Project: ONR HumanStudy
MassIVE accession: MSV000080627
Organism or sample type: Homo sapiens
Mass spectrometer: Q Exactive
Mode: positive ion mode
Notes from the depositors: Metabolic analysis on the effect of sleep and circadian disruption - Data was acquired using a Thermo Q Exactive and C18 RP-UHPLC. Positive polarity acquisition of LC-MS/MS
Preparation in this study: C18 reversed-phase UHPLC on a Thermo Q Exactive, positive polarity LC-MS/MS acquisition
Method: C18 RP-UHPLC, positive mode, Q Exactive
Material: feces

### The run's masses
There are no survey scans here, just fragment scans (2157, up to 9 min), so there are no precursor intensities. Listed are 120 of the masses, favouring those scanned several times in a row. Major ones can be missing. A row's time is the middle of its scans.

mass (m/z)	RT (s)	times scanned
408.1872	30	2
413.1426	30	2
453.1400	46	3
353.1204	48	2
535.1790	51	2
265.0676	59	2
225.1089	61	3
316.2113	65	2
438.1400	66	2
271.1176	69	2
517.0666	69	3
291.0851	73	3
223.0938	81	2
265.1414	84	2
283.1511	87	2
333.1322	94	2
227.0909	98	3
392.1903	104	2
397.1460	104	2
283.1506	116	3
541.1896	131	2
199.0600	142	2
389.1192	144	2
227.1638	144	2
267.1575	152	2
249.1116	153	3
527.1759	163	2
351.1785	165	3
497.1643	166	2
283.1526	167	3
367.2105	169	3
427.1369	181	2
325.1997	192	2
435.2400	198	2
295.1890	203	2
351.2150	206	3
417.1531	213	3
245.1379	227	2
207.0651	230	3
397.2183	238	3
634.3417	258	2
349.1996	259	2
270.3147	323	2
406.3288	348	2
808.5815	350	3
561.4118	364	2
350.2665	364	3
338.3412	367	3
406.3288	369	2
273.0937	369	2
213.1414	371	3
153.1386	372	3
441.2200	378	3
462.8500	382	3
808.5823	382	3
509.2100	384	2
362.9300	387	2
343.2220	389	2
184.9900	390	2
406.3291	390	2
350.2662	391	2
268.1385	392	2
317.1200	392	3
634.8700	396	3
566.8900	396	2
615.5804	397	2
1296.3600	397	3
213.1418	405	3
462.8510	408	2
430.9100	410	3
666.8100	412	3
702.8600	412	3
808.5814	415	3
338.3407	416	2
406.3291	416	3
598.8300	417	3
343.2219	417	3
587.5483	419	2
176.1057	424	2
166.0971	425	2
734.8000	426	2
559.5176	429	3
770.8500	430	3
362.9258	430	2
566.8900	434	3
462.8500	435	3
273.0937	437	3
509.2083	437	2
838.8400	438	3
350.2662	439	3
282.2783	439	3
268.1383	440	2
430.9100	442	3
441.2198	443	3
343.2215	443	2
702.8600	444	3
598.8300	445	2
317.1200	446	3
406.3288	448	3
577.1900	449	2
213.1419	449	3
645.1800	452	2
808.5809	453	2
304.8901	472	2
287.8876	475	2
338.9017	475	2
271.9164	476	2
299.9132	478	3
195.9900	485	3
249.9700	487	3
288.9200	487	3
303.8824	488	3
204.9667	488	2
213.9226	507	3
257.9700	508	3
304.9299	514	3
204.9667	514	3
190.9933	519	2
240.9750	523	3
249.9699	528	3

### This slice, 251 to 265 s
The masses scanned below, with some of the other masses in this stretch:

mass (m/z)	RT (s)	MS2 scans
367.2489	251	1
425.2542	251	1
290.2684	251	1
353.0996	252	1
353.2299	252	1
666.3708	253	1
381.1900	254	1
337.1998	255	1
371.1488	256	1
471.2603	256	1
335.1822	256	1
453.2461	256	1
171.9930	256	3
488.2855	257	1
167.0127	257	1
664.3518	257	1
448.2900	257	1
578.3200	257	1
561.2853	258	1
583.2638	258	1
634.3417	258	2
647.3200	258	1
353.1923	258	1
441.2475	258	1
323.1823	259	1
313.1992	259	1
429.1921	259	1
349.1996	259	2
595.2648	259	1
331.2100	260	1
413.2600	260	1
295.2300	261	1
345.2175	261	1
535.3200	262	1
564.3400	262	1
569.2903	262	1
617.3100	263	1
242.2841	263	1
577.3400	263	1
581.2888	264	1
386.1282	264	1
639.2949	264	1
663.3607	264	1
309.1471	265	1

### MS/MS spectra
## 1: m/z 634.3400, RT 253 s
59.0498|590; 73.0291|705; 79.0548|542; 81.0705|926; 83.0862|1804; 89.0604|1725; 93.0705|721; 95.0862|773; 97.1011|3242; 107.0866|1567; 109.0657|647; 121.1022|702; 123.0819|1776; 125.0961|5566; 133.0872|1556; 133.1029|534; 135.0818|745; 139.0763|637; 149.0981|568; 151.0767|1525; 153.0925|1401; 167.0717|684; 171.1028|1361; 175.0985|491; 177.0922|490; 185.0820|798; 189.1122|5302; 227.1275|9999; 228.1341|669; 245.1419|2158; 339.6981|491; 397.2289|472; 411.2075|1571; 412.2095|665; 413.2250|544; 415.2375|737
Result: Low-mass fragments fit 121.1022 C9H13+, 109.0657 C7H9O+, 107.0866 C8H11+, 97.1011 C7H13+, 95.0862 C7H11+, 93.0705 C7H9+, 89.0604 C4H9O2+, 83.0862 C6H11+, 81.0705 C6H9+, 79.0548 C6H7+, 73.0291 C3H5O2+, 59.0498 C3H7O+. Often a marker: 89.0604 (polyethylene glycol unit); isomers are possible. Formula: undetermined. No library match.

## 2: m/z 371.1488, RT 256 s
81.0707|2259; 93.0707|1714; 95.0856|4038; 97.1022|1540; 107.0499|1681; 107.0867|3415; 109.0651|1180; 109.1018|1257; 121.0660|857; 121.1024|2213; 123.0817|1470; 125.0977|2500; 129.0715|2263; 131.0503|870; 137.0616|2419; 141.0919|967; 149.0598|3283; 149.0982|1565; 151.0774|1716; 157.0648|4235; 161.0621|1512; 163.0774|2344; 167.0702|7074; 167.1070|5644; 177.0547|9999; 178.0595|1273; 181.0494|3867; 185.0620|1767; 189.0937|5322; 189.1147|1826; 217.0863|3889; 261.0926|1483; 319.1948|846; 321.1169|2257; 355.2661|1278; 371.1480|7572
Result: Composition C21H23O6+; not identified further. (p = 1.00).
Peaks:
81.0707: C6H9+
93.0707: C7H9+
95.0856: C7H11+
97.1022: C7H13+
107.0499: C7H7O+
107.0867: C8H11+
109.0651: C7H9O+
109.1018: C8H13+
121.0660: C8H9O+
121.1024: C9H13+
123.0817: C8H11O+
131.0503: C9H7O+
141.0919: C8H13O2+
149.0598: C9H9O2+
157.0648: C11H9O+
167.0702: C9H11O3+
167.1070: C10H15O2+
177.0547: C10H9O3+
181.0494: C9H9O4+
217.0863: C13H13O3+
261.0926: C18H13O2+
371.1480: C21H23O6+ (precursor)

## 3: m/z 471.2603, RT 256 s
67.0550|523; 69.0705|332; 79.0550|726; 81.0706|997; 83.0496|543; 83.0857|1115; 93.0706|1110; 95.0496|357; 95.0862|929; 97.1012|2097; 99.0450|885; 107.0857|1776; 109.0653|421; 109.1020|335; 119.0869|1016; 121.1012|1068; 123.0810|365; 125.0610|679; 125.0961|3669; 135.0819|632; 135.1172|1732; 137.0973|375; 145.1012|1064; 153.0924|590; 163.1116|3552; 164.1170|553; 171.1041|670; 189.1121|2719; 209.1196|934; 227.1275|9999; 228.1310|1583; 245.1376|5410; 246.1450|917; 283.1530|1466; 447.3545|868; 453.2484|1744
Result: Likely formula C24H38O9 ([M+H]+, ion C24H39O9+). (p = 0.83).
Peaks:
67.0550: C5H7+
79.0550: C6H7+
81.0706: C6H9+
83.0496: C5H7O+
83.0857: C6H11+
93.0706: C7H9+
95.0862: C7H11+
97.1012: C7H13+
99.0450: C5H7O2+
107.0857: C8H11+
109.0653: C7H9O+
119.0869: C9H11+
121.1012: C9H13+
125.0610: C7H9O2+
125.0961: C8H13O+
135.1172: C10H15+
145.1012: C11H13+
163.1116: C11H15O+
189.1121: C9H17O4+
227.1275: C12H19O4+
245.1376: C12H21O5+
283.1530: C15H23O5+
453.2484: C24H37O8+ (H2O lost)

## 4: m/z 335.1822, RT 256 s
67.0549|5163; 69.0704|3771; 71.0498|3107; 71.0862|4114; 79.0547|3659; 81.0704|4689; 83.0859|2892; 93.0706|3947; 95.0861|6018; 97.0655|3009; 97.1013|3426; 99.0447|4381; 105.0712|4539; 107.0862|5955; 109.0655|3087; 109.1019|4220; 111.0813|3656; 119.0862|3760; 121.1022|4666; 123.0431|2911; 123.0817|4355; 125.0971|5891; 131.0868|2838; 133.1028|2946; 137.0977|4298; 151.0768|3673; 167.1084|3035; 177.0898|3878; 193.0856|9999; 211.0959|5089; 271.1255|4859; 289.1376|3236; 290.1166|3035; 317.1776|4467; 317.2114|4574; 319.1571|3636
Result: Tentative composition C19H27O5+. Another ion of the same compound would help confirm this. (p = 0.55).
Peaks:
67.0549: C5H7+
69.0704: C5H9+
71.0498: C4H7O+
71.0862: C5H11+
79.0547: C6H7+
81.0704: C6H9+
83.0859: C6H11+
93.0706: C7H9+
95.0861: C7H11+
97.0655: C6H9O+
97.1013: C7H13+
99.0447: C5H7O2+
105.0712: C8H9+
107.0862: C8H11+
109.0655: C7H9O+
109.1019: C8H13+
111.0813: C7H11O+
119.0862: C9H11+
121.1022: C9H13+
123.0431: C7H7O2+
123.0817: C8H11O+
125.0971: C8H13O+
131.0868: C10H11+
177.0898: C11H13O2+
193.0856: C11H13O3+
211.0959: C11H15O4+

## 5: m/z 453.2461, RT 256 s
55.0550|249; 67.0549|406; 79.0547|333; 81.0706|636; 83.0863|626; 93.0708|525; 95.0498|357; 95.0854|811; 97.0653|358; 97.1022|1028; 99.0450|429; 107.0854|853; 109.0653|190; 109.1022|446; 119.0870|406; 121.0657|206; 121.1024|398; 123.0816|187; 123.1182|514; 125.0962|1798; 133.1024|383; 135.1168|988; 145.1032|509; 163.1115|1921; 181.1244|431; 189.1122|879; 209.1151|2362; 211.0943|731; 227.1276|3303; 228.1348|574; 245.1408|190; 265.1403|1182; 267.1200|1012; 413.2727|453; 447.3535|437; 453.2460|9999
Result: Composition C22H38NaO8+; not identified further. Another ion of the same compound would help confirm this. (p = 0.96).
Peaks:
55.0550: C4H7+
67.0549: C5H7+
79.0547: C6H7+
81.0706: C6H9+
83.0863: C6H11+
93.0708: C7H9+
95.0498: C6H7O+
95.0854: C7H11+
97.0653: C6H9O+
97.1022: C7H13+
99.0450: C5H7O2+
107.0854: C8H11+
109.0653: C7H9O+
109.1022: C8H13+
121.0657: C8H9O+
121.1024: C9H13+
123.0816: C8H11O+
123.1182: C9H15+
125.0962: C8H13O+
133.1024: C10H13+
135.1168: C10H15+
163.1115: C11H15O+
189.1122: C9H17O4+
209.1151: C10H18NaO3+
211.0943: C9H16NaO4+
227.1276: C12H19O4+
265.1403: C13H22NaO4+
267.1200: C12H20NaO5+
453.2460: C22H38NaO8+ (precursor)

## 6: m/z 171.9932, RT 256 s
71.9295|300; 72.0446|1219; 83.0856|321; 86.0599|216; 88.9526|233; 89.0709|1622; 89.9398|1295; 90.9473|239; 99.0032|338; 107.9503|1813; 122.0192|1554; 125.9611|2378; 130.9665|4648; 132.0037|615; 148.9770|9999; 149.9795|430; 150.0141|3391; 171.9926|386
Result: Reads as inorganic or metal-containing ion. (p = 0.80)

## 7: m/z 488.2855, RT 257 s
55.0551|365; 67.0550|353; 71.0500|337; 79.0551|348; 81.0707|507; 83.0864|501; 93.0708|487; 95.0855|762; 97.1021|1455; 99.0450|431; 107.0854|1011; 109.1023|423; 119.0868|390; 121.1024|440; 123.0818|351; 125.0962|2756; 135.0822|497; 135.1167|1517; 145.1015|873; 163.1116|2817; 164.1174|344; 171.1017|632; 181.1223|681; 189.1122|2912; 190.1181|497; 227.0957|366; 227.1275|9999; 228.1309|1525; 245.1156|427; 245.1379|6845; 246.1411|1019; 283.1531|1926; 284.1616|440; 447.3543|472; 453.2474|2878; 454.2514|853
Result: Appears at about the same time as scan 3, and together they fit one molecule, C24H38O9, as [M+H]+ there and [M+NH4]+ here. From this scan alone: Losses from the precursor: H2O + NH3 to 453.2474. Low-mass fragments fit 145.1015 C11H13+, 135.1167 C10H15+, 107.0854 C8H11+, 97.1021 C7H13+, 95.0855 C7H11+, 83.0864 C6H11+, 81.0707 C6H9+. Formula: undetermined. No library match.

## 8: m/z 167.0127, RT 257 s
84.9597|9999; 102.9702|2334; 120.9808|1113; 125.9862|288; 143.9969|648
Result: Reads as inorganic or metal-containing ion. (p = 0.80)

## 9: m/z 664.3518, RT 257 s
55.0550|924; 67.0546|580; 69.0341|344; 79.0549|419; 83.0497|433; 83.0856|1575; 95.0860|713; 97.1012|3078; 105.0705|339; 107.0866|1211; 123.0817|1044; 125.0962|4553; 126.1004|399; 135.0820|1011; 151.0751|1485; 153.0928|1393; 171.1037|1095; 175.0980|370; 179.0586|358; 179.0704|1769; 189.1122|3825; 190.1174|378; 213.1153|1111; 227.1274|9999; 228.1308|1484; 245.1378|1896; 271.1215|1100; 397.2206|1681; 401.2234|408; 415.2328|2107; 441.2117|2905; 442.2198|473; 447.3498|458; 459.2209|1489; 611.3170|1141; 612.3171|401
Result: Tentative composition C31H54NO14+. (p = 0.59).
Peaks:
55.0550: C4H7+
67.0546: C5H7+
79.0549: C6H7+
83.0497: C5H7O+
83.0856: C6H11+
95.0860: C7H11+
97.1012: C7H13+
107.0866: C8H11+
123.0817: C8H11O+
125.0962: C8H13O+
151.0751: C9H11O2+
179.0704: C10H11O3+
189.1122: C9H17O4+
227.1274: C12H19O4+
245.1378: C12H21O5+
397.2206: C21H33O7+
415.2328: C21H35O8+
441.2117: C22H33O9+
447.3498: C28H47O4+
459.2209: C22H35O10+
612.3171: C27H50NO14+ (C4H4 lost)

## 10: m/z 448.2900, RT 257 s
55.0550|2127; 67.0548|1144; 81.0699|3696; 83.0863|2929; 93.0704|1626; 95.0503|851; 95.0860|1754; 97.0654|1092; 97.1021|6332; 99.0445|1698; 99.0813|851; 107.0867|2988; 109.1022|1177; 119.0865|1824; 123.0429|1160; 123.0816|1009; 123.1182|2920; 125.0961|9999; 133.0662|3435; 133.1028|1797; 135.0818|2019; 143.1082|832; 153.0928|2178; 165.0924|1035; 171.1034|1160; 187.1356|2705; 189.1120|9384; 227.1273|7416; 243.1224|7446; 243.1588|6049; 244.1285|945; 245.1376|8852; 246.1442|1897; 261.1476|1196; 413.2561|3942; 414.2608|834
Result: Composition C22H42NO8+; not identified further. (p = 0.98).
Peaks:
55.0550: C4H7+
67.0548: C5H7+
81.0699: C6H9+
83.0863: C6H11+
93.0704: C7H9+
95.0503: C6H7O+
95.0860: C7H11+
97.0654: C6H9O+
97.1021: C7H13+
99.0445: C5H7O2+
99.0813: C6H11O+
107.0867: C8H11+
109.1022: C8H13+
119.0865: C9H11+
123.0429: C7H7O2+
123.0816: C8H11O+
123.1182: C9H15+
125.0961: C8H13O+
165.0924: C10H13O2+
189.1120: C9H17O4+
227.1273: C12H19O4+
243.1224: C12H19O5+
243.1588: C13H23O4+
245.1376: C12H21O5+
413.2561: C22H37O7+ (H2O + NH3 lost)

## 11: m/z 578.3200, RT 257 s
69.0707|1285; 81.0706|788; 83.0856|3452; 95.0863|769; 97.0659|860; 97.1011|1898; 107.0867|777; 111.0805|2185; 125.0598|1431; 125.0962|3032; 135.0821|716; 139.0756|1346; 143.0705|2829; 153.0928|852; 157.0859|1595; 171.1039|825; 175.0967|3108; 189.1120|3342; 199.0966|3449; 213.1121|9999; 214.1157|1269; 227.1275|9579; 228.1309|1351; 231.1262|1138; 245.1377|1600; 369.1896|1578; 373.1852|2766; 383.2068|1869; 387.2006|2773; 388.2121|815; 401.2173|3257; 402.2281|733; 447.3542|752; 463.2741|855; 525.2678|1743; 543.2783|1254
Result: Tentative composition C27H48NO12+.
Peaks:
69.0707: C5H9+
81.0706: C6H9+
83.0856: C6H11+
95.0863: C7H11+
97.0659: C6H9O+
97.1011: C7H13+
107.0867: C8H11+
111.0805: C7H11O+
125.0598: C7H9O2+
125.0962: C8H13O+
139.0756: C8H11O2+
143.0705: C7H11O3+
157.0859: C8H13O3+
175.0967: C8H15O4+
189.1120: C9H17O4+
199.0966: C10H15O4+
213.1121: C11H17O4+
227.1275: C12H19O4+
245.1377: C12H21O5+
369.1896: C19H29O7+
373.1852: C18H29O8+
383.2068: C20H31O7+
387.2006: C19H31O8+
401.2173: C20H33O8+
525.2678: C27H41O10+ (2 H2O + NH3 lost)
543.2783: C27H43O11+ (H2O + NH3 lost)

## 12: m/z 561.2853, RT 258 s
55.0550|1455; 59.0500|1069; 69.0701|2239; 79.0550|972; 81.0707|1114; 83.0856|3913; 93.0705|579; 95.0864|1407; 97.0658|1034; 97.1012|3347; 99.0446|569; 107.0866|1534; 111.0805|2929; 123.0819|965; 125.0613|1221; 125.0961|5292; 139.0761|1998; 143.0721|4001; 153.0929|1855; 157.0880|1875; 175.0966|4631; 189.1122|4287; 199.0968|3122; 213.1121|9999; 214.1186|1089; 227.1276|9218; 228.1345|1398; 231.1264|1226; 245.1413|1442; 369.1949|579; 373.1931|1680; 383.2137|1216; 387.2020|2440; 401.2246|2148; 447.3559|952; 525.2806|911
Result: Tentative composition C27H45O12+.
Peaks:
55.0550: C4H7+
59.0500: C3H7O+
69.0701: C5H9+
79.0550: C6H7+
81.0707: C6H9+
83.0856: C6H11+
93.0705: C7H9+
95.0864: C7H11+
97.0658: C6H9O+
97.1012: C7H13+
99.0446: C5H7O2+
107.0866: C8H11+
111.0805: C7H11O+
125.0961: C8H13O+
139.0761: C8H11O2+
175.0966: C8H15O4+
189.1122: C9H17O4+
199.0968: C10H15O4+
213.1121: C11H17O4+
227.1276: C12H19O4+
387.2020: C19H31O8+

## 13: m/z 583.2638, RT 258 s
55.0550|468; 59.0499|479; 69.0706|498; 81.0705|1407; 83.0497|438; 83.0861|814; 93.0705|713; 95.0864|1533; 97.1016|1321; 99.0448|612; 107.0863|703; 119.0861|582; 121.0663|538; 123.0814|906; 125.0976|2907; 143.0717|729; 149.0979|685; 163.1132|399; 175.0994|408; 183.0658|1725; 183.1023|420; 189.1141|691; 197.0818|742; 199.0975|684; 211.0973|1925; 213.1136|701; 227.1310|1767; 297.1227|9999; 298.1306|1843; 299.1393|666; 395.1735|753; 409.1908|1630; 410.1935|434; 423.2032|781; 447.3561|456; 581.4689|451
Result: Low-mass fragments fit 123.0814 C8H11O+, 119.0861 C9H11+, 107.0863 C8H11+, 97.1016 C7H13+, 95.0864 C7H11+, 93.0705 C7H9+, 83.0861 C6H11+, 81.0705 C6H9+. Formula: undetermined. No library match.

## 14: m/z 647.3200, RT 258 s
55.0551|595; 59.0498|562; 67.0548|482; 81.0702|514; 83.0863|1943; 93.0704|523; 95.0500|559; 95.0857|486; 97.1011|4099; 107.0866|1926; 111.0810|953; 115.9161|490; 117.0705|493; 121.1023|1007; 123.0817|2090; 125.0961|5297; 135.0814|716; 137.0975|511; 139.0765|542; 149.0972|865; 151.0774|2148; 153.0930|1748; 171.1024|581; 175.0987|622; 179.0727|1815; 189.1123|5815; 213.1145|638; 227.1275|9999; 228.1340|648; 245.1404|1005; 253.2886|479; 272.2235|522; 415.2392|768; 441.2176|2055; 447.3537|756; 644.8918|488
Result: Low-mass fragments fit 149.0972 C10H13O+, 135.0814 C9H11O+, 123.0817 C8H11O+, 121.1023 C9H13+, 107.0866 C8H11+, 97.1011 C7H13+, 95.0500 C6H7O+, 93.0704 C7H9+, 83.0863 C6H11+, 81.0702 C6H9+, 59.0498 C3H7O+, 55.0551 C4H7+. Formula: undetermined. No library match.

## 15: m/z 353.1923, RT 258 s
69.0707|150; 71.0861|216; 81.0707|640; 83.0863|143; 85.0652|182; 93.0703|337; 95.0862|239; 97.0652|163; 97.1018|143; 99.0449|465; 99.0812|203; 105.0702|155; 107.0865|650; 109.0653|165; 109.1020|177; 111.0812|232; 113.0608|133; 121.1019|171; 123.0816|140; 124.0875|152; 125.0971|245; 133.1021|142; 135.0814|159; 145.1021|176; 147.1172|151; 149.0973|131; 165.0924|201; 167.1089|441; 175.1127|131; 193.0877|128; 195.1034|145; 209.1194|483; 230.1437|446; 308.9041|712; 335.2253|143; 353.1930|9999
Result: Likely formula C19H28O6 ([M+H]+, ion C19H29O6+). A better scan would help confirm this. (p = 0.72).
Peaks:
69.0707: C5H9+
71.0861: C5H11+
81.0707: C6H9+
83.0863: C6H11+
85.0652: C5H9O+
93.0703: C7H9+
95.0862: C7H11+
97.0652: C6H9O+
97.1018: C7H13+
99.0449: C5H7O2+
99.0812: C6H11O+
105.0702: C8H9+
107.0865: C8H11+
109.0653: C7H9O+
109.1020: C8H13+
111.0812: C7H11O+
113.0608: C6H9O2+
121.1019: C9H13+
123.0816: C8H11O+
125.0971: C8H13O+
133.1021: C10H13+
135.0814: C9H11O+
145.1021: C11H13+
147.1172: C11H15+
149.0973: C10H13O+
165.0924: C10H13O2+
175.1127: C12H15O+
353.1930: C19H29O6+ (precursor)

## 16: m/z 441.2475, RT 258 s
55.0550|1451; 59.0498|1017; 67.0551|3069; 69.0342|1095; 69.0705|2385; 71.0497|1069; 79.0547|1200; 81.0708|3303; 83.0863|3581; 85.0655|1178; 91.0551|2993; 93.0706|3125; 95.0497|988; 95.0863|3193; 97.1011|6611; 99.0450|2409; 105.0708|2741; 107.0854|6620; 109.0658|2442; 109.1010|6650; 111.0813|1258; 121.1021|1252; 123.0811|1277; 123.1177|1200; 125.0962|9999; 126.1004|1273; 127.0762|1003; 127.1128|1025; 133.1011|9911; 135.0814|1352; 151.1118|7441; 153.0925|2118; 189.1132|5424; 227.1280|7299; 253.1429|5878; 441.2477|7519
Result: Tentative composition C23H37O8+. Possibly formed in the source. (p = 0.60).
Peaks:
55.0550: C4H7+
59.0498: C3H7O+
67.0551: C5H7+
69.0342: C4H5O+
69.0705: C5H9+
71.0497: C4H7O+
79.0547: C6H7+
81.0708: C6H9+
83.0863: C6H11+
85.0655: C5H9O+
91.0551: C7H7+
93.0706: C7H9+
95.0497: C6H7O+
95.0863: C7H11+
97.1011: C7H13+
99.0450: C5H7O2+
105.0708: C8H9+
107.0854: C8H11+
109.0658: C7H9O+
109.1010: C8H13+
111.0813: C7H11O+
121.1021: C9H13+
123.0811: C8H11O+
123.1177: C9H15+
125.0962: C8H13O+
127.0762: C7H11O2+
127.1128: C8H15O+
133.1011: C10H13+
135.0814: C9H11O+
151.1118: C10H15O+
189.1132: C9H17O4+
227.1280: C12H19O4+
253.1429: C14H21O4+
441.2477: C23H37O8+ (precursor)

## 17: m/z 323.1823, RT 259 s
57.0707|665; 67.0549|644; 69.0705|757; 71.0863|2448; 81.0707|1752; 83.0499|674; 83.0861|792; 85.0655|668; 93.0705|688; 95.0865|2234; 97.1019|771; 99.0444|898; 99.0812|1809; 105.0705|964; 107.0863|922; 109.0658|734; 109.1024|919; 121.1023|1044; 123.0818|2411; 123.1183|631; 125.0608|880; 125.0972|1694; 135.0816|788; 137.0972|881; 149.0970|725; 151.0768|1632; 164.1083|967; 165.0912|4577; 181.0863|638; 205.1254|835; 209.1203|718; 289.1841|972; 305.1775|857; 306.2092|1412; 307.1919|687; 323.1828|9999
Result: Low-mass fragments fit 149.0970 C10H13O+, 137.0972 C9H13O+, 125.0972 C8H13O+, 125.0608 C7H9O2+, 123.0818 C8H11O+, 121.1023 C9H13+, 109.1024 C8H13+, 109.0658 C7H9O+, 107.0863 C8H11+, 105.0705 C8H9+, 97.1019 C7H13+, 95.0865 C7H11+, 93.0705 C7H9+, 83.0861 C6H11+, 81.0707 C6H9+, 71.0863 C5H11+, 69.0705 C5H9+, 67.0549 C5H7+, 57.0707 C4H9+. Formula: undetermined. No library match.

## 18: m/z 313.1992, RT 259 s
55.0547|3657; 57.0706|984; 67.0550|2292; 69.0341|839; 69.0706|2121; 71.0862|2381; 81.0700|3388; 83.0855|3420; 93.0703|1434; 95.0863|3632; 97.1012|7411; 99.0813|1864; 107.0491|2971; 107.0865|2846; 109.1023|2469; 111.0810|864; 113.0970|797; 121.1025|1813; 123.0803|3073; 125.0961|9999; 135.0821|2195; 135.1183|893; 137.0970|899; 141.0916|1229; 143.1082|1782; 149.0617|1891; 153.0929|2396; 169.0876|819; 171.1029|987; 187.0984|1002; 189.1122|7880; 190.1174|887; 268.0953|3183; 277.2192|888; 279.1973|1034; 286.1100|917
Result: Tentative composition C17H29O5+. (p = 0.88).
Peaks:
55.0547: C4H7+
57.0706: C4H9+
67.0550: C5H7+
69.0341: C4H5O+
69.0706: C5H9+
71.0862: C5H11+
81.0700: C6H9+
83.0855: C6H11+
93.0703: C7H9+
95.0863: C7H11+
97.1012: C7H13+
99.0813: C6H11O+
107.0491: C7H7O+
107.0865: C8H11+
109.1023: C8H13+
111.0810: C7H11O+
113.0970: C7H13O+
121.1025: C9H13+
123.0803: C8H11O+
125.0961: C8H13O+
137.0970: C9H13O+
141.0916: C8H13O2+
171.1029: C9H15O3+
189.1122: C9H17O4+

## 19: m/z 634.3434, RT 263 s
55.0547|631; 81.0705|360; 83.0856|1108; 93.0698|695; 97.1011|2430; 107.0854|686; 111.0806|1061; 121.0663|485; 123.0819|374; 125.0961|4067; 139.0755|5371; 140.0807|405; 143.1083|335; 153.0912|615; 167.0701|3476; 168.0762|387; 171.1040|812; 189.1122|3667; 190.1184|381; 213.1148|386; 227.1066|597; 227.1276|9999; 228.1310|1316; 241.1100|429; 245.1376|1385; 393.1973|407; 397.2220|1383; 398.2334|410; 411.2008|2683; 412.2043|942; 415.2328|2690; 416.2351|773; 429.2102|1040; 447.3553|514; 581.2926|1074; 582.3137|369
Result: Tentative composition C30H52NO13+. (p = 0.69).
Peaks:
55.0547: C4H7+
83.0856: C6H11+
93.0698: C7H9+
97.1011: C7H13+
107.0854: C8H11+
111.0806: C7H11O+
125.0961: C8H13O+
139.0755: C8H11O2+
153.0912: C9H13O2+
167.0701: C9H11O3+
189.1122: C9H17O4+
227.1066: C15H15O2+
227.1276: C12H19O4+
245.1376: C12H21O5+
397.2220: C21H33O7+
411.2008: C21H31O8+
415.2328: C21H35O8+
429.2102: C21H33O9+
581.2926: C30H45O11+ (2 H2O + NH3 lost)

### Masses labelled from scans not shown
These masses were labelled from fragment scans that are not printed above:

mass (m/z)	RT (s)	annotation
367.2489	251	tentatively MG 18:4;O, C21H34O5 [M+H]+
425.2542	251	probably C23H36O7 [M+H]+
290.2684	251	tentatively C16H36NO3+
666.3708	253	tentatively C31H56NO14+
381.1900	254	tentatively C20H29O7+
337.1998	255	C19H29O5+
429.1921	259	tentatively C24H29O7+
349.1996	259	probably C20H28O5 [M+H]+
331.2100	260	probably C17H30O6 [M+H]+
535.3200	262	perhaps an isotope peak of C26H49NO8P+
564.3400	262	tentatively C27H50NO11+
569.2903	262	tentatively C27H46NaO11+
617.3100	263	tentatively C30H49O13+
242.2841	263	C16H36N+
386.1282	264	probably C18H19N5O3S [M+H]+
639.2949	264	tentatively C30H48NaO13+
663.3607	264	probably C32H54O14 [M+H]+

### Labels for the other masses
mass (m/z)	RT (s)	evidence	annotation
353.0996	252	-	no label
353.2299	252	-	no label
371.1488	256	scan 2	C21H23O6+
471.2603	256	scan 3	probably C24H38O9 [M+H]+
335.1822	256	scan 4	tentatively C19H27O5+
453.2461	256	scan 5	probably C22H38NaO8+
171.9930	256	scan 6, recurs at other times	probably an inorganic or metal-containing ion (perhaps background, or a peak's tail)
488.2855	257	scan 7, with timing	probably [M+NH4]+ of the molecule that gives 471.2603 (C24H38O9)
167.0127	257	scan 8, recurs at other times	probably an inorganic or metal-containing ion (perhaps background, or a peak's tail)
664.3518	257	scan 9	tentatively C31H54NO14+
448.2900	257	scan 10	C22H42NO8+
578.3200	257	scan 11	tentatively C27H48NO12+
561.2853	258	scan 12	tentatively C27H45O12+
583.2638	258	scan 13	no label
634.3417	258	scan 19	tentatively C30H52NO13+
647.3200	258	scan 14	no label
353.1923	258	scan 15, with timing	probably C19H28O6 [M+H]+, though it may just be [M+Na]+ of the molecule that gives 331.2100 (C17H30O6)
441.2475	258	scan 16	tentatively C23H37O8+
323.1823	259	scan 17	no label
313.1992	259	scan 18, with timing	probably [M+H-H2O]+ of the molecule that gives 331.2100 (C17H30O6)
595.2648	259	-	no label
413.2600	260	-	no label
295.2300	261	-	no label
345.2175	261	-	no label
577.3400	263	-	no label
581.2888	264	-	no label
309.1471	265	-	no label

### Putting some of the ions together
- At 256 s, 2 masses probably come from one molecule, C24H38O9: 471.2603 [M+H]+ and 488.2855 [M+NH4]+.
- At 260 s, 2 masses probably come from one molecule, C17H30O6: 331.2100 [M+H]+ and 313.1992 [M+H-H2O]+.